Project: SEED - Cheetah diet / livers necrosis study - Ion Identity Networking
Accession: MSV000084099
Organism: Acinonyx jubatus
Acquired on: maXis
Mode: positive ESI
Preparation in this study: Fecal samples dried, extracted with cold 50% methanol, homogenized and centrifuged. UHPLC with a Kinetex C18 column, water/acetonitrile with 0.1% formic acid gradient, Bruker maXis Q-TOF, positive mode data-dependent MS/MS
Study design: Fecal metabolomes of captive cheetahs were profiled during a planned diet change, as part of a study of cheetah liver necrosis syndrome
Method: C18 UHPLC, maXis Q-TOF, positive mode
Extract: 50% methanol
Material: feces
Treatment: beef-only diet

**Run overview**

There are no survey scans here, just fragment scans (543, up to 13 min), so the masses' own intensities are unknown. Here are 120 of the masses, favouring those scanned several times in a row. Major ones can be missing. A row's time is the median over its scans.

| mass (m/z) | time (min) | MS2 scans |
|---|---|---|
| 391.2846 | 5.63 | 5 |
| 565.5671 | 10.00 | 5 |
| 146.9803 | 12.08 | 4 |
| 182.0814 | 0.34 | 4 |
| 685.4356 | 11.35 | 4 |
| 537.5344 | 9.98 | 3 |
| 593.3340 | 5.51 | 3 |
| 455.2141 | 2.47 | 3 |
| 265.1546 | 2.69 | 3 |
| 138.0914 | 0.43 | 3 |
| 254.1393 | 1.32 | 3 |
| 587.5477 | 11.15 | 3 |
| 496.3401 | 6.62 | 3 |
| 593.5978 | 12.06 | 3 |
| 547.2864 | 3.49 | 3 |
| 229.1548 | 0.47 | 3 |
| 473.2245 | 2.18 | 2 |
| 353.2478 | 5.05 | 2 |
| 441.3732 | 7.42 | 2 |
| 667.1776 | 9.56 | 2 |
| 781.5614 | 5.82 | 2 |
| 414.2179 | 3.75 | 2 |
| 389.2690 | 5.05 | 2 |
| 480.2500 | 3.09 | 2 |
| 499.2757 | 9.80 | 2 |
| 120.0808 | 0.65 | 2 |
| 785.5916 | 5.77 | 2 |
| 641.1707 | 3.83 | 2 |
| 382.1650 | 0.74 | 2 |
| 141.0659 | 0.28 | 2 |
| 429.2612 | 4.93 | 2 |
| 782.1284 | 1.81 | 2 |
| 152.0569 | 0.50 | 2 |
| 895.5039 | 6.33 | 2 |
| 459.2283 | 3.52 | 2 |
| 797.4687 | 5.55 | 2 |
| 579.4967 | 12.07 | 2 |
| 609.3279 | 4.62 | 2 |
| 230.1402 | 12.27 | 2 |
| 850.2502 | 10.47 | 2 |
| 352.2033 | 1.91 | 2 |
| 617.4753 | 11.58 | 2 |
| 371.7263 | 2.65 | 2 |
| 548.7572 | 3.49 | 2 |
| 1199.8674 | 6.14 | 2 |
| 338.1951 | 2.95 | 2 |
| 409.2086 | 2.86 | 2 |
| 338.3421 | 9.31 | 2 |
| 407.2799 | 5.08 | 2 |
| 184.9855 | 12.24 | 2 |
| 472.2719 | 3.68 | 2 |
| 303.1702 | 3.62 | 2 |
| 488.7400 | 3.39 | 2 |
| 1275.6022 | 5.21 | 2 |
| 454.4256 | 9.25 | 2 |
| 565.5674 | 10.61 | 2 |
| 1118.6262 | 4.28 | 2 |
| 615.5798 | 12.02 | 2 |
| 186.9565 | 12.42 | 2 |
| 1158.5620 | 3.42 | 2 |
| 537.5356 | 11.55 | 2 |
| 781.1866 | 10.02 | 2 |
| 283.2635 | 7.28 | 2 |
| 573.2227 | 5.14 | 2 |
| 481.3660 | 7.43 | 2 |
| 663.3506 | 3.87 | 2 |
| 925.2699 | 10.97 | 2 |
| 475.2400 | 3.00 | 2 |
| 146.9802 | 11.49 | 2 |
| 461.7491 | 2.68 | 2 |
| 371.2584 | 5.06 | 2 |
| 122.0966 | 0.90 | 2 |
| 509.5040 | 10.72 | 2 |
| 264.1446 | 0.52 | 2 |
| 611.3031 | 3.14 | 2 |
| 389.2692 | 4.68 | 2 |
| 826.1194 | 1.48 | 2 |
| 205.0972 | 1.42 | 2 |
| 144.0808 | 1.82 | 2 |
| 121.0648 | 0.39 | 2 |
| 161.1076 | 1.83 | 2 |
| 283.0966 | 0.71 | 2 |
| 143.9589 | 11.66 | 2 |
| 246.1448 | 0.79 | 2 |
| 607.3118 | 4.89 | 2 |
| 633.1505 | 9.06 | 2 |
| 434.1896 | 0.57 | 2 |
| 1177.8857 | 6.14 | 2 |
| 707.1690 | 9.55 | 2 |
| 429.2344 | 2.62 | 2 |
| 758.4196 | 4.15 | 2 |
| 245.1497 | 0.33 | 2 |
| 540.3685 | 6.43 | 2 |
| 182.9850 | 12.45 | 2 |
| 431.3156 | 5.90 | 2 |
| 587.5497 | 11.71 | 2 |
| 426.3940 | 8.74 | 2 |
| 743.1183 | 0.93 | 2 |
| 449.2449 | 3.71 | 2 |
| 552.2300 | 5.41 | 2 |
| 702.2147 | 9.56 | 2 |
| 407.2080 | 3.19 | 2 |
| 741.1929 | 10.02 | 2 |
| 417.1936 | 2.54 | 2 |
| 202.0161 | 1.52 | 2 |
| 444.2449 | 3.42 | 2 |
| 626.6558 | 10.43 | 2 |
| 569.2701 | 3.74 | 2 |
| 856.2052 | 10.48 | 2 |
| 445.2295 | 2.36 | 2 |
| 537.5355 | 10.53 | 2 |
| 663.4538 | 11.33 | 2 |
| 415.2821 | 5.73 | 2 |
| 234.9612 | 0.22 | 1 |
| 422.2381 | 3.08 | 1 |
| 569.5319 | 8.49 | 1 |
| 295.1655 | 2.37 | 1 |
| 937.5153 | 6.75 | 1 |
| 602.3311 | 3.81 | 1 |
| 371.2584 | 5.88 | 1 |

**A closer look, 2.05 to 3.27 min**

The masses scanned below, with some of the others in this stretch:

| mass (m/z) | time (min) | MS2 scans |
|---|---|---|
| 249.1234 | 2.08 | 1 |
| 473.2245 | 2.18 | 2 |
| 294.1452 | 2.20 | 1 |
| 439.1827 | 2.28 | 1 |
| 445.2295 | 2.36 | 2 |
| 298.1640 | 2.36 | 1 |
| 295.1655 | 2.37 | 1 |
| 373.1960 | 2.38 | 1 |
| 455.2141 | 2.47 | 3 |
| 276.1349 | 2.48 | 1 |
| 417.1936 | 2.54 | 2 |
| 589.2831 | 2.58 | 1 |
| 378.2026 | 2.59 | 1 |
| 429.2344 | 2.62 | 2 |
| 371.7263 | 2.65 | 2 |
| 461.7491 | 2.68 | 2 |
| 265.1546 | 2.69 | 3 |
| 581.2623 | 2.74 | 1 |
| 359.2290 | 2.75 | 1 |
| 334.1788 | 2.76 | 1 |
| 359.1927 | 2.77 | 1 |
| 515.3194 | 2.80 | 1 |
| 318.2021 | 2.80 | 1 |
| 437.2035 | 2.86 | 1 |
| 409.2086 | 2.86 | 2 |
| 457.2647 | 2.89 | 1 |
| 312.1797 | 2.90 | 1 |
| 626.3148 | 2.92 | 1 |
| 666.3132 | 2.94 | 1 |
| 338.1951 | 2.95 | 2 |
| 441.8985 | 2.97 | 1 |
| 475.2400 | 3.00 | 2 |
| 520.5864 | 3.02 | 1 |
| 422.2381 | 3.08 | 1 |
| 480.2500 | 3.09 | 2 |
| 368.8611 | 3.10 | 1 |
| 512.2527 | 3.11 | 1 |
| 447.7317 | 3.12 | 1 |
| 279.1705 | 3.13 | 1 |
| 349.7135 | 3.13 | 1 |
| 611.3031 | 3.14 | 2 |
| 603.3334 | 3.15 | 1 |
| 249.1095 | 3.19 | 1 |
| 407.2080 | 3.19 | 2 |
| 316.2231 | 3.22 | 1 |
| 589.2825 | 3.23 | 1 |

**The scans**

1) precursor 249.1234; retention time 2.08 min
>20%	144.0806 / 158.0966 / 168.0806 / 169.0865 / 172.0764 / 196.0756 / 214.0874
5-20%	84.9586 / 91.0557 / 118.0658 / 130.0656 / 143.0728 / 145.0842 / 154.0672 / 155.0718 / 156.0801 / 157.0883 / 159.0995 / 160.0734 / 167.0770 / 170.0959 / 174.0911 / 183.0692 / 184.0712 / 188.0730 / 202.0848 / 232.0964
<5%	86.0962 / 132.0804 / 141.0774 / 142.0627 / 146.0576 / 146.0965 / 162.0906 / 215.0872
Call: Ion C13H17N2O3+, likely [M+H]+ of C13H16N2O3; structure open.
Chance of each structure for C13H16N2O3 [M+H]+: 2-amino-3-[2-(2-hydroxyethyl)-1H-indol-3-yl]propanoic acid, NC(Cc1c(CCO)[nH]c2ccccc12)C(=O)O (0.26); NC(CC12COCC1Nc1ccccc12)C(=O)O (0.06); NC(CC12CCOC1Nc1ccccc12)C(=O)O (0.04); NC(CC12OCCC1Nc1ccccc12)C(=O)O (0.04); something else (0.60)
Fragment ions: 232.0964 C13H14NO3+ (NH3 lost); 196.0756 C13H10NO+ (2 H2O + NH3 lost); 174.0911 C11H12NO+ (C2H5NO2 lost); 172.0764 C11H10NO+ (C2H7NO2 lost); 170.0959 C12H12N+ (CH5NO3 lost); 168.0806 C12H10N+; 158.0966 C11H12N+ (C2H5NO3 lost); 157.0883 C11H11N+•; 156.0801 C11H10N+ (C2H7NO3 lost); 146.0965 C10H12N+ (C3H5NO3 lost); 144.0806 C10H10N+ (C3H7NO3 lost); 143.0728 C10H9N+•; 132.0804 C9H10N+ (C4H7NO3 lost); 130.0656 C9H8N+ (C4H9NO3 lost); 118.0658 C8H8N+ (C5H9NO3 lost); 86.0962 C5H12N+ (C8H5NO3 lost)

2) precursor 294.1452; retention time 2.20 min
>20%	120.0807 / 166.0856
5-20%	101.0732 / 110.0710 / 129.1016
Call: Ion C14H20N3O4+, likely [M+H]+ of C14H19N3O4; structure open.
Fragment ions: 166.0856 C9H12NO2+ (C5H8N2O2 lost); 129.1016 C6H13N2O+ (C8H7NO3 lost); 120.0807 C8H10N+ (C6H10N2O4 lost); 110.0710 C5H8N3+ (C9H12O4 lost)

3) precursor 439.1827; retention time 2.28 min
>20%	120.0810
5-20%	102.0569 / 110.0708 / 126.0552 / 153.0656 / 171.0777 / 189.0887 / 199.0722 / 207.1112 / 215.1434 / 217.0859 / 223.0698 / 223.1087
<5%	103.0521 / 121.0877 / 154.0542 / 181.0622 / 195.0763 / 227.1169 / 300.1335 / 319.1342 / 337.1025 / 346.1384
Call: Ion C19H27N4O8+, likely [M+H]+ of C19H26N4O8; structure open. Class: Polypeptides.
Chance of each structure for C19H26N4O8 [M+H]+: NC(CCC(=O)O)C(=O)NC(CO)C(=O)NC(Cc1ccccc1)C(=O)NCC(=O)O (in silico) (0.22); something else (0.78)
Fragment ions: 337.1025 C15H17N2O7+ (C4H10N2O lost); 223.1087 C11H15N2O3+; 217.0859 C13H13O3+; 215.1434 C15H19O+; 199.0722 C8H11N2O4+; 195.0763 C9H11N2O3+; 153.0656 C7H9N2O2+; 126.0552 C6H8NO2+; 120.0810 C8H10N+; 110.0708 C5H8N3+

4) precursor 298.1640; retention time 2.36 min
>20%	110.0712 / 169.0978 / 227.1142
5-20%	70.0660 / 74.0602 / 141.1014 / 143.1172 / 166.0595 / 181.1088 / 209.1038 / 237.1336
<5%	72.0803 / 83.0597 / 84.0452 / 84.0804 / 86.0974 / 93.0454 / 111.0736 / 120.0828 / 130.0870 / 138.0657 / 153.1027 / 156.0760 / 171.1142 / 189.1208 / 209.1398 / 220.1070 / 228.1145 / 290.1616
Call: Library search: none. Formula: undetermined. Small ions: 110.0712 C5H8N3+, 74.0602 C3H8NO+. Commonly read as 110.0712 (histidine immonium), though other structures fit.

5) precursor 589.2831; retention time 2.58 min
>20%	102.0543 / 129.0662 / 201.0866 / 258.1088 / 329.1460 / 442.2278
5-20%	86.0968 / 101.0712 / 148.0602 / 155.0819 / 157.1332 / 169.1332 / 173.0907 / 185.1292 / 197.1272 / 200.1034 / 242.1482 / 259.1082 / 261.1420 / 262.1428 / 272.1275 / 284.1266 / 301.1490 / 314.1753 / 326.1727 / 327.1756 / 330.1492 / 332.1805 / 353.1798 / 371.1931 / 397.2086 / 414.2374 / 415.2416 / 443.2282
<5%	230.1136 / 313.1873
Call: Ion C24H41N6O11+, likely [M+H]+ of C24H40N6O11; structure open. Class: Carboxylic acids and derivatives.
Fragment ions: 442.2278 C18H36NO11+ (C6H5N5 lost); 397.2086 C18H29N4O6+ (C6H12N2O5 lost); 371.1931 C16H27N4O6+; 329.1460 C13H21N4O6+; 327.1756 C12H27N2O8+; 314.1753 C19H24NO3+; 313.1873 C14H25N4O4+; 301.1490 C11H25O9+; 272.1275 C16H18NO3+; 259.1082 C14H15N2O3+; 258.1088 C10H16N3O5+; 230.1136 C9H16N3O4+; 201.0866 C8H13N2O4+; 200.1034 C8H14N3O3+; 185.1292 C9H17N2O2+; 169.1332 C9H17N2O+; 157.1332 C8H17N2O+; 155.0819 C7H11N2O2+; 148.0602 C5H10NO4+; 129.0662 C5H9N2O2+; 102.0543 C4H8NO2+; 101.0712 C4H9N2O+; 86.0968 C5H12N+

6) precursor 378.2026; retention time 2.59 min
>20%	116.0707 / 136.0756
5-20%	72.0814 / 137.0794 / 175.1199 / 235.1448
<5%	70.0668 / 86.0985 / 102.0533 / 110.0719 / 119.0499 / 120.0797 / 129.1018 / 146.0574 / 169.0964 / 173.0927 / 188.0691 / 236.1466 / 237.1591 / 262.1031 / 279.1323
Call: [M+H]+ of C19H27N3O5; probably Tyr-Val-Pro, CC(C)C(NC(=O)C(N)Cc1ccc(O)cc1)C(=O)N1CCCC1C(=O)O or a near isomer. Class: Carboxylic acids and derivatives.
Fragment ions: 235.1448 C13H19N2O2+ (C6H9NO3 lost); 136.0756 C8H10NO+; 116.0707 C5H10NO2+; 72.0814 C4H10N+

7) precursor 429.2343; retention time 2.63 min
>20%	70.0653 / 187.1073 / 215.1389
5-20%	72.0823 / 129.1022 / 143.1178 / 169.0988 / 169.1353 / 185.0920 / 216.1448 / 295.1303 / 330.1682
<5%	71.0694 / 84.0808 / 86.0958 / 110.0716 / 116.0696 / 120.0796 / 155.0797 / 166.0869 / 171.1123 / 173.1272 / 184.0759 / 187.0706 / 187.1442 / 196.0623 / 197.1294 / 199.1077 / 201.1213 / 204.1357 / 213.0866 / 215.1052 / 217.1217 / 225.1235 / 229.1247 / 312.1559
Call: Ion C19H33N4O7+, likely [M+H]+ of C19H32N4O7; structure open. Class: Polypeptides.
Chance of each structure for C19H32N4O7 [M+H]+: CC(C)C(N)C(=O)NC(CC(=O)O)C(=O)N1CCCC1C(=O)NC(C(=O)O)C(C)C (in silico) (0.22); something else (0.78)
Fragment ions: 312.1559 C14H22N3O5+ (C5H11NO2 lost); 215.1389 C10H19N2O3+; 213.0866 C9H13N2O4+; 197.1294 C10H17N2O2+; 187.1442 C9H19N2O2+; 187.1073 C8H15N2O3+; 185.0920 C8H13N2O3+; 166.0869 C9H12NO2+; 143.1178 C7H15N2O+; 129.1022 C6H13N2O+; 70.0653 C4H8N+

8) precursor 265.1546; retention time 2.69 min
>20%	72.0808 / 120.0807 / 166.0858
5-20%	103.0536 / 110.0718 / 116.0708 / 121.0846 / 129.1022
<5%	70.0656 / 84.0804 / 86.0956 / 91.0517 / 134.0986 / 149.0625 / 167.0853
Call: Ion C14H21N2O3+, likely [M+H]+ of C14H20N2O3; structure open. Class: Carboxylic acids and derivatives.
Fragment ions: 166.0858 C9H12NO2+ (C5H9NO lost); 129.1022 C6H13N2O+ (C8H8O2 lost); 120.0807 C8H10N+ (C6H11NO3 lost); 116.0708 C5H10NO2+ (C9H11NO lost); 103.0536 C8H7+ (C6H14N2O3 lost); 72.0808 C4H10N+ (C10H11NO3 lost)

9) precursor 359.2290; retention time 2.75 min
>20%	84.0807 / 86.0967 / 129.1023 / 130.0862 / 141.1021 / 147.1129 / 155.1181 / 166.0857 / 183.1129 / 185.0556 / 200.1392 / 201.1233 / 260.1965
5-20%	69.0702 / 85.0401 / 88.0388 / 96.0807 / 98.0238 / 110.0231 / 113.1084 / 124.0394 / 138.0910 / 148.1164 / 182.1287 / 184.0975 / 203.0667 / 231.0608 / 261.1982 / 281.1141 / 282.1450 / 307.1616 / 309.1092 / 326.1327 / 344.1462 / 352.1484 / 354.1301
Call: Ion C16H31N4O5+, likely [M+H]+ of C16H30N4O5; structure open.
Fragment ions: 282.1450 C13H20N3O4+; 260.1965 C12H26N3O3+ (C4H5NO2 lost); 203.0667 C7H11N2O5+ (C9H20N2 lost); 201.1233 C9H17N2O3+ (C7H14N2O2 lost); 200.1392 C9H18N3O2+ (C7H13NO3 lost); 185.0556 C7H9N2O4+ (C9H22N2O lost); 184.0975 C9H14NO3+ (C7H17N3O2 lost); 183.1129 C9H15N2O2+ (C7H16N2O3 lost); 182.1287 C9H16N3O+ (C7H15NO4 lost); 166.0857 C9H12NO2+ (C7H19N3O3 lost); 155.1181 C8H15N2O+; 147.1129 C6H15N2O2+; 141.1021 C7H13N2O+; 138.0910 C8H12NO+; 130.0862 C6H12NO2+; 129.1023 C6H13N2O+; 124.0394 C6H6NO2+; 113.1084 C6H13N2+; 110.0231 C5H4NO2+; 98.0238 C4H4NO2+; 96.0807 C6H10N+; 88.0388 C3H6NO2+; 86.0967 C5H12N+; 85.0401 C3H5N2O+; 84.0807 C5H10N+; 69.0702 C5H9+

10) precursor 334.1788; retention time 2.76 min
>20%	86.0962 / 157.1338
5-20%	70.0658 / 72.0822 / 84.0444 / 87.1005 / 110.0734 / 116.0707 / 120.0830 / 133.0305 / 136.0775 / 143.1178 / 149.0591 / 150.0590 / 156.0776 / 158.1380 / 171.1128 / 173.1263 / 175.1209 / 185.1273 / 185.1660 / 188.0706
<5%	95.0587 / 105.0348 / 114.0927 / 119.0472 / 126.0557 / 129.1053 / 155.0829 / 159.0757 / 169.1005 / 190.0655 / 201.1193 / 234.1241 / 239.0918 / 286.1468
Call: Tentatively Ala-Leu-Met, CSCCC(NC(=O)C(CC(C)C)NC(=O)C(C)N)C(=O)O or a related isomer (C14H27N3O4S, [M+H]+).
Chance of each structure for C14H27N3O4S [M+H]+: Ala-Leu-Met, CSCCC(NC(=O)C(CC(C)C)NC(=O)C(C)N)C(=O)O (0.13); Ala-Ile-Met, CCC(C)C(NC(=O)C(C)N)C(=O)NC(CCSC)C(=O)O (0.12); something else (0.75)
Fragment ions: 185.1660 C10H21N2O+ (C4H7NO3S lost); 171.1128 C8H15N2O2+ (C6H13NO2S lost); 159.0757 C6H11N2O3+ (C8H17NOS lost); 157.1338 C8H17N2O+ (C6H11NO3S lost); 156.0776 C6H10N3O2+ (C8H18O2S lost); 150.0590 C5H12NO2S+ (C9H16N2O2 lost); 149.0591 C9H9O2+; 143.1178 C7H15N2O+ (C7H13NO3S lost); 116.0707 C5H10NO2+; 86.0962 C5H12N+; 84.0444 C4H6NO+; 70.0658 C4H8N+

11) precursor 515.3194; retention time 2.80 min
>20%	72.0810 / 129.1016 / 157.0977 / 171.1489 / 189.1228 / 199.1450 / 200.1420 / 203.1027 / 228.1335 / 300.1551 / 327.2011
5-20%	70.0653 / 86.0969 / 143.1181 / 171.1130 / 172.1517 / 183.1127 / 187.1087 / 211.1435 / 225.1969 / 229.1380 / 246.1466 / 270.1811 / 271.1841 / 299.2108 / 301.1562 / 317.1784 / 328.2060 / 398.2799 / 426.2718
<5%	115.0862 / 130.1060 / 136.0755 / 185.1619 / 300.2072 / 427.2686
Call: Ion C23H43N6O7+, likely [M+H]+ of C23H42N6O7; structure open.
Chance of each structure for C23H42N6O7 [M+H]+: CC(NC(=O)C(NC(=O)CNC(=O)C(C)NC(=O)C(NC(=O)C(N)C(C)C)C(C)C)C(C)C)C(=O)O (in silico) (0.17); something else (0.83)
Fragment ions: 426.2718 C20H36N5O5+ (C3H7NO2 lost); 398.2799 C22H34N6O+•; 317.1784 C8H25N6O7+ (C15H18 lost); 300.1551 C13H22N3O5+; 270.1811 C13H24N3O3+; 228.1335 C10H18N3O3+; 225.1969 C13H25N2O+; 211.1435 C11H19N2O2+; 203.1027 C8H15N2O4+; 199.1450 C10H19N2O2+; 189.1228 C8H17N2O3+; 187.1087 C8H15N2O3+; 183.1127 C9H15N2O2+; 171.1489 C9H19N2O+; 171.1130 C8H15N2O2+; 157.0977 C7H13N2O2+; 143.1181 C7H15N2O+; 136.0755 C8H10NO+; 129.1016 C6H13N2O+; 115.0862 C5H11N2O+; 86.0969 C5H12N+; 72.0810 C4H10N+; 70.0653 C4H8N+

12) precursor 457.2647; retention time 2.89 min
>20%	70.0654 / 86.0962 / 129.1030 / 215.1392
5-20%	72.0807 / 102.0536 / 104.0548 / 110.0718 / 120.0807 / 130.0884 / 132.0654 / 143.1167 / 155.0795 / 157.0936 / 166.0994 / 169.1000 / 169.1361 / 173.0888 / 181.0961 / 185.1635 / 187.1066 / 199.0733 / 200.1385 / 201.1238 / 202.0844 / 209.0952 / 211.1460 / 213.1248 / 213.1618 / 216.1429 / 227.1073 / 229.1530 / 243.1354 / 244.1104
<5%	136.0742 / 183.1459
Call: Ion formula probably C21H37N4O7+. This scan alone may not settle the call.
Fragment ions: 227.1073 C15H15O2+; 215.1392 C10H19N2O3+; 201.1238 C9H17N2O3+; 200.1385 C9H18N3O2+; 132.0654 C5H10NO3+; 129.1030 C6H13N2O+; 120.0807 C8H10N+; 110.0718 C5H8N3+; 86.0962 C5H12N+; 72.0807 C4H10N+; 70.0654 C4H8N+

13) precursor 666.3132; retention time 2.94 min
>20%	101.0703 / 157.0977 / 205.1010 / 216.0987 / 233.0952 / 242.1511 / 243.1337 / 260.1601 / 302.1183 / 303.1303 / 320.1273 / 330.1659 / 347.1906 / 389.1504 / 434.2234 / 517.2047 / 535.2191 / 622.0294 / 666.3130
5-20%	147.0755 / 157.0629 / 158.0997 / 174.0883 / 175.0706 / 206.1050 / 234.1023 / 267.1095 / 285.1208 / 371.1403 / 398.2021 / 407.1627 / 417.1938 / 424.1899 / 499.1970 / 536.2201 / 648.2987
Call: Ion C26H48N7O11S+, likely [M+H]+ of C26H47N7O11S; structure open. Class: Carboxylic acids and derivatives.
Fragment ions: 666.3130 C26H48N7O11S+ (precursor); 535.2191 C20H35N6O9S+ (C6H13NO2 lost); 499.1970 C19H35N2O11S+ (C7H13N5 lost); 424.1899 C20H30N3O5S+; 398.2021 C16H32NO10+; 371.1403 C11H23N4O10+; 347.1906 C18H27N4OS+; 330.1659 C14H24N3O6+; 303.1303 C11H19N4O6+; 267.1095 C11H15N4O4+; 260.1601 C11H22N3O4+; 243.1337 C11H19N2O4+; 233.0952 C9H17N2O3S+; 175.0706 C6H11N2O4+; 174.0883 C6H12N3O3+; 157.0977 C7H13N2O2+; 157.0629 C9H7N3+•; 101.0703 C4H9N2O+

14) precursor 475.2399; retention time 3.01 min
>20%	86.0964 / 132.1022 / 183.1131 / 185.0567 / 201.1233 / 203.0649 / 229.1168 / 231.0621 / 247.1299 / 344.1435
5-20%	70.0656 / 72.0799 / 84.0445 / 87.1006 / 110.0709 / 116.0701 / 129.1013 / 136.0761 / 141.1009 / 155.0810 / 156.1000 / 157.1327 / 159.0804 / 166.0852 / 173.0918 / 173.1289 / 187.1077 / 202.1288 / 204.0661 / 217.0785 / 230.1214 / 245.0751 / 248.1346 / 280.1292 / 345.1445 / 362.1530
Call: Ion formula probably C20H35N4O9+.
Fragment ions: 280.1292 C13H18N3O4+ (C7H17NO5 lost); 247.1299 C10H19N2O5+; 231.0621 C8H11N2O6+; 201.1233 C9H17N2O3+; 187.1077 C8H15N2O3+; 185.0567 C7H9N2O4+; 183.1131 C9H15N2O2+; 173.1289 C8H17N2O2+; 173.0918 C7H13N2O3+; 166.0852 C7H10N4O+•; 159.0804 C11H11O+; 157.1327 C8H17N2O+; 155.0810 C7H11N2O2+; 136.0761 C8H10NO+; 132.1022 C6H14NO2+; 116.0701 C5H10NO2+; 110.0709 C5H8N3+; 86.0964 C5H12N+; 84.0445 C4H6NO+; 72.0799 C4H10N+; 70.0656 C4H8N+

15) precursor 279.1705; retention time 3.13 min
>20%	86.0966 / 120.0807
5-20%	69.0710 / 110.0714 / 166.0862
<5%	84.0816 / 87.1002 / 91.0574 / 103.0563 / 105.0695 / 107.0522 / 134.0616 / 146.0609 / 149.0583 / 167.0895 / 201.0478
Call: Putatively H-Leu-Phe-OH (C15H22N2O3, [M+H]+): CC(C)CC(N)C(=O)NC(Cc1ccccc1)C(=O)O Regioisomers cannot be ruled out by MS2. Compound class: Carboxylic acids and derivatives.
Fragment ions: 166.0862 C9H12NO2+ (C6H11NO lost); 120.0807 C8H10N+ (C7H13NO3 lost); 86.0966 C5H12N+ (C10H11NO3 lost)

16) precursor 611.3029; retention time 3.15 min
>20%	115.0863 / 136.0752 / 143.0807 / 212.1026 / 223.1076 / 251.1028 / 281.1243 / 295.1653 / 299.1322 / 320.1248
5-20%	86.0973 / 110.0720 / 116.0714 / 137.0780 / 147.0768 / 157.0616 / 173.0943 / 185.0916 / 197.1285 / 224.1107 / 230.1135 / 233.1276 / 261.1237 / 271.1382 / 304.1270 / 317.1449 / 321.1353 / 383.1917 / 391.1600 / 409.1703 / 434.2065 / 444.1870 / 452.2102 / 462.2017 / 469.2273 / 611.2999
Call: Ion C27H43N6O10+, likely [M+H]+ of C27H42N6O10; structure open. Class: Polypeptides.
Chance of each structure for C27H42N6O10 [M+H]+: CC(C)CC(NC(=O)C(Cc1ccc(O)cc1)NC(=O)C(CO)NC(=O)C(CO)NC(=O)C(C)NC(=O)C(C)N)C(=O)O (in silico) (0.10); CCC(C)C(NC(=O)C(Cc1ccc(O)cc1)NC(=O)C(CO)NC(=O)C(CO)NC(=O)C(C)NC(=O)C(C)N)C(=O)O (in silico) (0.05); something else (0.85)
Fragment ions: 611.2999 C27H43N6O10+ (precursor); 462.2017 C26H28N3O5+; 452.2102 C17H32N4O10+•; 444.1870 C20H30NO10+ (C7H13N5 lost); 434.2065 C25H28N3O4+; 391.1600 C17H27O10+; 321.1353 C18H17N4O2+; 320.1248 C15H18N3O5+; 304.1270 C12H20N2O7+•; 295.1653 C15H23N2O4+; 281.1243 C12H17N4O4+; 271.1382 C10H23O8+; 261.1237 C14H17N2O3+; 251.1028 C12H15N2O4+; 230.1135 C9H16N3O4+; 223.1076 C11H15N2O3+; 212.1026 C9H14N3O3+; 197.1285 C10H17N2O2+; 185.0916 C8H13N2O3+; 173.0943 C10H11N3+•; 157.0616 C6H9N2O3+; 147.0768 C5H11N2O3+; 143.0807 C6H11N2O2+; 136.0752 C8H10NO+; 116.0714 C5H10NO2+; 115.0863 C5H11N2O+; 110.0720 C5H8N3+; 86.0973 C5H12N+

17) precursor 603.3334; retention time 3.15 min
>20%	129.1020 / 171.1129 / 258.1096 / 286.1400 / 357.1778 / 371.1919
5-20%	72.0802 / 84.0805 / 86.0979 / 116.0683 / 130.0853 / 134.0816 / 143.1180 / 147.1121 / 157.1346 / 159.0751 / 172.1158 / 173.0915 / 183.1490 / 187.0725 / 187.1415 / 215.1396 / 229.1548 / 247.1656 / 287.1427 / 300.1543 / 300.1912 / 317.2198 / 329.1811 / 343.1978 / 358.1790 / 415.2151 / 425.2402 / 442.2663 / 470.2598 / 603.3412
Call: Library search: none. Formula: undetermined. Small ions: 171.1129 C8H15N2O2+, 143.1180 C7H15N2O+, 134.0816 C5H12NO3+, 129.1020 C6H13N2O+, 84.0805 C5H10N+.

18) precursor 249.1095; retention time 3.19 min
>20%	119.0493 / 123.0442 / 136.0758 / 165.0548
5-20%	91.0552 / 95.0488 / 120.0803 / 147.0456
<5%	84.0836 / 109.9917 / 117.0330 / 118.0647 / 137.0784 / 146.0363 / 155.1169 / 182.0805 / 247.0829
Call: The ion is C12H18NaO4+. Another ion of the same compound would help confirm this. Much of the strong signal is not assigned to this ion.

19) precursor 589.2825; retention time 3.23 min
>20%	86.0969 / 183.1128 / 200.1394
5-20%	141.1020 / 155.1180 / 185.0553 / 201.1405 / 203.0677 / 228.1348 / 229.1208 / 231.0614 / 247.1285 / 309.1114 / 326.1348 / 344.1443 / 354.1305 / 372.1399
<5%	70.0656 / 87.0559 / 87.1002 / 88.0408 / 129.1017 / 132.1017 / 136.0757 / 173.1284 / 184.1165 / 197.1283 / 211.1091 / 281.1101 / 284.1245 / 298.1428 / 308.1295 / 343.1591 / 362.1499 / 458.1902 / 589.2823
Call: Ion C24H41N6O11+, likely [M+H]+ of C24H40N6O11; structure open. Class: Carboxylic acids and derivatives.
Chance of each structure for C24H40N6O11 [M+H]+: CCC(C)C(NC(=O)C(N)CC(N)=O)C(=O)NC(CC(=O)O)C(=O)NC(CC(=O)O)C(=O)NC(CC(C)C)C(=O)O (in silico) (0.06); CC(C)CC(NC(=O)C(CC(=O)O)NC(=O)C(CC(=O)O)NC(=O)C(CC(C)C)NC(=O)C(N)CC(N)=O)C(=O)O (in silico) (0.04); something else (0.90)
Fragment ions: 589.2823 C24H41N6O11+ (precursor); 372.1399 C15H22N3O8+; 354.1305 C15H20N3O7+; 343.1591 C13H27O10+; 326.1348 C14H20N3O6+; 247.1285 C10H19N2O5+; 231.0614 C8H11N2O6+; 228.1348 C10H18N3O3+; 203.0677 C8H7N6O+; 200.1394 C9H18N3O2+; 185.0553 C7H9N2O4+; 183.1128 C9H15N2O2+; 155.1180 C8H15N2O+; 141.1020 C7H13N2O+; 86.0969 C5H12N+

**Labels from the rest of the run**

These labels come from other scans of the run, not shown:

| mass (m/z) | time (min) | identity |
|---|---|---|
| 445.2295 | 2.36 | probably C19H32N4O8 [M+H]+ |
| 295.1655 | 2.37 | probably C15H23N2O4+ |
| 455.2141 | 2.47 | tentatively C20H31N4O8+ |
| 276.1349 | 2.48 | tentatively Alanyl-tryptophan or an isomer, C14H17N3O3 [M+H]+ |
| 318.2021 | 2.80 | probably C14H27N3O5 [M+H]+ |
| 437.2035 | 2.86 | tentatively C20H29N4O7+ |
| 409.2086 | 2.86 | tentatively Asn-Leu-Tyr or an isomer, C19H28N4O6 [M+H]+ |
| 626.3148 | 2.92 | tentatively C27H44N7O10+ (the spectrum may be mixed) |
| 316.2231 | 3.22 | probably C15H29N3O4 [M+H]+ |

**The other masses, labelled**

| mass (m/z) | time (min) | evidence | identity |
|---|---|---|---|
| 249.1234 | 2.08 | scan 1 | probably C13H16N2O3 [M+H]+ |
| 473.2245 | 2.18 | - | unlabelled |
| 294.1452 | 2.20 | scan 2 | probably C14H19N3O4 [M+H]+ |
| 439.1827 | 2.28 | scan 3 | probably C19H26N4O8 [M+H]+ |
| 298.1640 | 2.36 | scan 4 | unlabelled |
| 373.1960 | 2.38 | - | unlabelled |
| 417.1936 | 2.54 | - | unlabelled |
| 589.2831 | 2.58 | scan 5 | probably C24H40N6O11 [M+H]+ |
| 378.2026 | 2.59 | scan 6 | likely Tyr-Val-Pro or an isomer, C19H27N3O5 [M+H]+ |
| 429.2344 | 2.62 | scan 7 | probably C19H32N4O7 [M+H]+ |
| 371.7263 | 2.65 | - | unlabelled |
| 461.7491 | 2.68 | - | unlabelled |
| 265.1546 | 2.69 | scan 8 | probably C14H20N2O3 [M+H]+ |
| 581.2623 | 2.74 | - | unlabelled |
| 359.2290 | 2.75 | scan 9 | probably C16H30N4O5 [M+H]+ |
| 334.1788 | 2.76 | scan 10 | tentatively Ala-Leu-Met or an isomer, C14H27N3O4S [M+H]+ |
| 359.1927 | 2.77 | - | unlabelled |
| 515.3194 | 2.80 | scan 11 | probably C23H42N6O7 [M+H]+ |
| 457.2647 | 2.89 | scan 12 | tentatively C21H37N4O7+ |
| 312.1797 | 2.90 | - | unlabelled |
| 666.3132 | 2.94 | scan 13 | probably C26H47N7O11S [M+H]+ |
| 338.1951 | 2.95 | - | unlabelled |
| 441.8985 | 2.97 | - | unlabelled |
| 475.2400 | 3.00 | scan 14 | tentatively C20H35N4O9+ |
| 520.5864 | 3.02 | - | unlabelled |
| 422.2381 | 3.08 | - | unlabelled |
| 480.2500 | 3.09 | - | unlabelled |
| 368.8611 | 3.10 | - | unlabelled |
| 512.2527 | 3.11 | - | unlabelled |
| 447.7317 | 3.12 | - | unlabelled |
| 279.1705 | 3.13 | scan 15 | putatively H-Leu-Phe-OH or an isomer, C15H22N2O3 [M+H]+ |
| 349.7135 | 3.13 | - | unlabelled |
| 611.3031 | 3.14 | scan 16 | probably C27H42N6O10 [M+H]+ |
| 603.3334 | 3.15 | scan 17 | unlabelled |
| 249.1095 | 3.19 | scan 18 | probably C12H18NaO4+ (the spectrum may be mixed) |
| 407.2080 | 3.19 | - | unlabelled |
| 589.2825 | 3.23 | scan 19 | probably C24H40N6O11 [M+H]+ |